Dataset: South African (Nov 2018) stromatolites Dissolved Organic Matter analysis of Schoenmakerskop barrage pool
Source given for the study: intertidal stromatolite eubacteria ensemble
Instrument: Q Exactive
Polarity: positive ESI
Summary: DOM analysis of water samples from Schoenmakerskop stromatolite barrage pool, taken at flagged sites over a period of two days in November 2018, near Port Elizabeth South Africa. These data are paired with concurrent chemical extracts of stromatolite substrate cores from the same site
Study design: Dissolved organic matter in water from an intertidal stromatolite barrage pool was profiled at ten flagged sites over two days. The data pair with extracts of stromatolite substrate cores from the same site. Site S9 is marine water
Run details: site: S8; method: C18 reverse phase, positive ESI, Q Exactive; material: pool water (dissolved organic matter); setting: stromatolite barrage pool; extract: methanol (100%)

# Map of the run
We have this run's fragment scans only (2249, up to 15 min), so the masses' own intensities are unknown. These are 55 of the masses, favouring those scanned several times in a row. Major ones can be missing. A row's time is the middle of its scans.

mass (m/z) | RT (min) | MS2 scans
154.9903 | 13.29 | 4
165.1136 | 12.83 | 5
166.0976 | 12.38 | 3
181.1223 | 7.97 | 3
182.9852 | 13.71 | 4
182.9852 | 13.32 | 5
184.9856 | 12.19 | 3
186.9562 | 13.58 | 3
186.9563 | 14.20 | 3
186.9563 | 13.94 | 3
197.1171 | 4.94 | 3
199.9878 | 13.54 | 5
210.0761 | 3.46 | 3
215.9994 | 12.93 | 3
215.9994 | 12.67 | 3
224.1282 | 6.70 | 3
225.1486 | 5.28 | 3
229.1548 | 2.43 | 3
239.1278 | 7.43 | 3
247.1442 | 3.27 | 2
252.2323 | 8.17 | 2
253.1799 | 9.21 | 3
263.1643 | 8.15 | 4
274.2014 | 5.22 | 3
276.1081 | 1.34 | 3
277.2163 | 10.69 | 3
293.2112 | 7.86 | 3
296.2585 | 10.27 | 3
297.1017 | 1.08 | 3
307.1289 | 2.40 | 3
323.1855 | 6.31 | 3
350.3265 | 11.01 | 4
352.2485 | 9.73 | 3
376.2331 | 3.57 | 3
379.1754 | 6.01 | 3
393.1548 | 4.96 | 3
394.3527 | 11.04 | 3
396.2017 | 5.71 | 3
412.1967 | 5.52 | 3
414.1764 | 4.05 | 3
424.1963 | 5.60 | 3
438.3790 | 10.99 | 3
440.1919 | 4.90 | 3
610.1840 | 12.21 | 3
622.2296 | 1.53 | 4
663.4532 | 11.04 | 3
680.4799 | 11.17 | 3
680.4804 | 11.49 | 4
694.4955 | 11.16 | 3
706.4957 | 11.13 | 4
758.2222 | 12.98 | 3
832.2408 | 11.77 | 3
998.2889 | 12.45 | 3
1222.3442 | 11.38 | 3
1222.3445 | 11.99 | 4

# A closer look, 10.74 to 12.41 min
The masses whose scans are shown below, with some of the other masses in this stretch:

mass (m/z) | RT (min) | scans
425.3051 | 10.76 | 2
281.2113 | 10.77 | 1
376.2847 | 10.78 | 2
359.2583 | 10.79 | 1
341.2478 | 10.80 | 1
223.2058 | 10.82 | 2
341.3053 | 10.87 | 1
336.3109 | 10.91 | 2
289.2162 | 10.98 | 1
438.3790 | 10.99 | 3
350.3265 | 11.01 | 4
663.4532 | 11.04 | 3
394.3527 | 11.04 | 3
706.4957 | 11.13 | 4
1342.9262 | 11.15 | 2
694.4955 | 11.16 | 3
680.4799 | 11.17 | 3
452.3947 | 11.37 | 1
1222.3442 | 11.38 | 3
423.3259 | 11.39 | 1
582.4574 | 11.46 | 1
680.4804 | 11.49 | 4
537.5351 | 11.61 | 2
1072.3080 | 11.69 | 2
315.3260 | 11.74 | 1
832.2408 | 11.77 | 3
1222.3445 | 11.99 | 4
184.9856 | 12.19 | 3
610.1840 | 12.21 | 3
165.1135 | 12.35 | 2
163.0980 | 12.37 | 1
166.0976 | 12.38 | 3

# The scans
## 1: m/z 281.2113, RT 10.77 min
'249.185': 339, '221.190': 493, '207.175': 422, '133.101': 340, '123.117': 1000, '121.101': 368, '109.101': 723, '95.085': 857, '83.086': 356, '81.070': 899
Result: The ion is C17H29O3+.
Peak formulas, by exact mass:
  81.070: C6H9+
  83.086: C6H11+ (C11H18O3 lost)
  95.085: C7H11+ (C10H18O3 lost)
  109.101: C8H13+ (C9H16O3 lost)
  123.117: C9H15+ (C8H14O3 lost)
  207.175: C14H23O+ (C3H6O2 lost)
  221.190: C15H25O+ (C2H4O2 lost)
  249.185: C16H25O2+ (CH4O lost)

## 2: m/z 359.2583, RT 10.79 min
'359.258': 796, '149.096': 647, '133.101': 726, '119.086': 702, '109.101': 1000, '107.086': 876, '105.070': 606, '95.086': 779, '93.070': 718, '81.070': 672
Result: The ion is C23H35O3+.
Peak formulas, by exact mass:
  81.070: C6H9+
  93.070: C7H9+
  95.086: C7H11+
  105.070: C8H9+
  107.086: C8H11+
  109.101: C8H13+
  119.086: C9H11+
  149.096: C10H13O+
  359.258: precursor

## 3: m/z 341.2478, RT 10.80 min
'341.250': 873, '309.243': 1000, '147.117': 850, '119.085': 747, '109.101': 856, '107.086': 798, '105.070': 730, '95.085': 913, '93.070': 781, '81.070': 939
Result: The ion is C23H33O2+.
Peak formulas, by exact mass:
  81.070: C6H9+
  93.070: C7H9+
  95.085: C7H11+
  105.070: C8H9+
  107.086: C8H11+
  109.101: C8H13+
  119.085: C9H11+
  147.117: C11H15+ (C12H18O2 lost)
  341.250: precursor

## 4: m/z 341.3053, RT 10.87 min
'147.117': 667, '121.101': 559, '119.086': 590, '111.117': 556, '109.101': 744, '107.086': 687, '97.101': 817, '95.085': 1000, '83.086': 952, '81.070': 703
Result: The ion is C21H41O3+.
Peak formulas, by exact mass:
  81.070: C6H9+
  83.086: C6H11+
  95.085: C7H11+
  97.101: C7H13+
  107.086: C8H11+
  109.101: C8H13+
  111.117: C8H15+
  119.086: C9H11+
  147.117: C11H15+

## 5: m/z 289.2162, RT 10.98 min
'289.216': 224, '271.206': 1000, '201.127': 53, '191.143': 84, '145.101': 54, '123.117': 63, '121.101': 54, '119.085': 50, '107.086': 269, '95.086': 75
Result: The ion is C19H29O2+.
Peak formulas, by exact mass:
  95.086: C7H11+ (C12H18O2 lost)
  107.086: C8H11+ (C11H18O2 lost)
  119.085: C9H11+ (C10H18O2 lost)
  123.117: C9H15+ (C10H14O2 lost)
  145.101: C11H13+ (C8H16O2 lost)
  191.143: C13H19O+ (C6H10O lost)
  201.127: C14H17O+ (C5H12O lost)
  271.206: C19H27O+ (H2O lost)
  289.216: precursor

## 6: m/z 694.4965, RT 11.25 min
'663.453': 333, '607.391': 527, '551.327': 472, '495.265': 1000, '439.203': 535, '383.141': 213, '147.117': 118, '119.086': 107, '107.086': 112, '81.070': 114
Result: Ranked ion formulas (unconfirmed): C43H69NO4P+, score 0.09. Losses from the precursor: CH5N to 663.453. Low-mass fragments fit 147.117 C11H15+, 119.086 C9H11+, 107.086 C8H11+, 81.070 C6H9+.

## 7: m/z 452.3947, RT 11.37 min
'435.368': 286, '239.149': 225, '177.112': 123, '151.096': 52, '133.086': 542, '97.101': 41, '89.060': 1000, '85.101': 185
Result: C24H54NO6+; most likely C24H50O6 as [M+NH4]+. No structure assigned.
Peak formulas, by exact mass:
  85.101: C6H13+
  97.101: C7H13+
  151.096: C6H15O4+
  239.149: C10H23O6+
  435.368: C24H51O6+ (NH3 lost)
Ranked candidates for C24H50O6 [M+NH4]+:
  CCCCCCCCCCCCCCOCCOCCOCCOCCOCCO (54%)
  not listed (46%)

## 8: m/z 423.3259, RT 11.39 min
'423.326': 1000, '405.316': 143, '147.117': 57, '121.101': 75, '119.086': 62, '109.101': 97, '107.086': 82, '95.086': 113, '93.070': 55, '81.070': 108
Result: The ion is C29H43O2+.
Peak formulas, by exact mass:
  81.070: C6H9+
  93.070: C7H9+
  95.086: C7H11+
  107.086: C8H11+
  109.101: C8H13+
  119.086: C9H11+
  147.117: C11H15+
  405.316: C29H41O+ (H2O lost)
  423.326: precursor

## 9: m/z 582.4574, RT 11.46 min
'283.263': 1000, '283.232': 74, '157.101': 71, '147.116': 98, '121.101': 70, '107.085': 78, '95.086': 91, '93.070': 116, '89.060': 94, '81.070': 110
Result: C30H64NO9+; most likely C30H60O9 as [M+NH4]+. No structure assigned.
Peak formulas, by exact mass:
  81.070: C6H9+
  89.060: C4H9O2+
  93.070: C7H9+
  95.086: C7H11+
  107.085: C8H11+
  147.116: C11H15+
  157.101: C12H13+
  283.263: C18H35O2+
Ranked candidates for C30H60O9 [M+NH4]+:
  CCCCCCCCCCCCCCCC(=O)OCCOCCOCCOCCOCCOCCOCCO (52%)
  not listed (48%)

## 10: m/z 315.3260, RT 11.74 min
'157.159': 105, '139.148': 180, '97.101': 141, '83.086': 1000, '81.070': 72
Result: C20H43O2+; most likely C20H42O2 as [M+H]+. No structure assigned.
Peak formulas, by exact mass:
  81.070: C6H9+
  83.086: C6H11+
  97.101: C7H13+
  139.148: C10H19+
  157.159: C10H21O+ (C10H22O lost)

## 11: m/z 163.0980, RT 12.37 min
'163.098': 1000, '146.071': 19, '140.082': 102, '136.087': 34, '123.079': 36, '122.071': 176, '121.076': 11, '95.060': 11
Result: The ion is C8H11N4+.
Peak formulas, by exact mass:
  95.060: C5H7N2+ (C3H4N2 lost)
  121.076: C7H9N2+ (CH2N2 lost)
  122.071: C6H8N3+ (C2H3N lost)
  136.087: C7H10N3+ (HCN lost)
  146.071: C8H8N3+ (NH3 lost)
  163.098: precursor

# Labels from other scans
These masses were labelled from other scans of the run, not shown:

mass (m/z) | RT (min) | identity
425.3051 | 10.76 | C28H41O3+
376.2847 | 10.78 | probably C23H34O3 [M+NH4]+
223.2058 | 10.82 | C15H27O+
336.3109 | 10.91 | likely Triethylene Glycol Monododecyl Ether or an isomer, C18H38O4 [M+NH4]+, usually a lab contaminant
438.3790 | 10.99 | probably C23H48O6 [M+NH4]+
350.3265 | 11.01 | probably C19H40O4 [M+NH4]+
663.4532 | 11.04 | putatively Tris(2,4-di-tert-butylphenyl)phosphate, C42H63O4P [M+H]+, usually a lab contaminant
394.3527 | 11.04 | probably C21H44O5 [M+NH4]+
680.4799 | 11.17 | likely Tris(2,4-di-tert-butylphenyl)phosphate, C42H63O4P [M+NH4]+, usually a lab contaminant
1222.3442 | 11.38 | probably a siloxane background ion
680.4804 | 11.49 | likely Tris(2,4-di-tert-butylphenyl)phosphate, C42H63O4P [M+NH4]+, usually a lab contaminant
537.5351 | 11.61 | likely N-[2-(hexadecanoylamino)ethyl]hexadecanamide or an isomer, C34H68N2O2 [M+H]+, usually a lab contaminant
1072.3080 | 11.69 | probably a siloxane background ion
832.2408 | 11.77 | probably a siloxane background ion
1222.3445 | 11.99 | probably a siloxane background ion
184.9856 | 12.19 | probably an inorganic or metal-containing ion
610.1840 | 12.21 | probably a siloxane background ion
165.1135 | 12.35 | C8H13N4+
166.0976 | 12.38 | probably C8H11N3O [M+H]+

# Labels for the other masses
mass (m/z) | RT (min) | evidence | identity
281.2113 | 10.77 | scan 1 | C17H29O3+
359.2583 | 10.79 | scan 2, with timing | probably [M+H]+ of the molecule that gives 376.2847 (C23H34O3)
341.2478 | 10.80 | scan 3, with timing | probably [M+H-H2O]+ of the molecule that gives 376.2847 (C23H34O3)
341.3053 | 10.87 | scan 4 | C21H41O3+
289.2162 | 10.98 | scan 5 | C19H29O2+
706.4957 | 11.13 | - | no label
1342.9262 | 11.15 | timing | probably [2M+NH4]+ of the molecule that gives 680.4799 (likely Tris(2,4-di-tert-butylphenyl)phosphate), usually a lab contaminant
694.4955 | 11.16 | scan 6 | no label
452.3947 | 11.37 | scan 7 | probably C24H50O6 [M+NH4]+
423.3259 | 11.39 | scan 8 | C29H43O2+
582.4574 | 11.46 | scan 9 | probably C30H60O9 [M+NH4]+
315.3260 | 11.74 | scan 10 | probably C20H42O2 [M+H]+
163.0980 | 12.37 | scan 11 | C8H11N4+

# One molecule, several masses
- At 10.78 min, 3 masses probably come from one molecule, C23H34O3: 376.2847 [M+NH4]+, 359.2583 [M+H]+ and 341.2478 [M+H-H2O]+.
- At 11.17 min, 2 masses probably come from one molecule, likely Tris(2,4-di-tert-butylphenyl)phosphate (C42H63O4P), usually a lab contaminant: 680.4799 [M+NH4]+ and 1342.9262 [2M+NH4]+.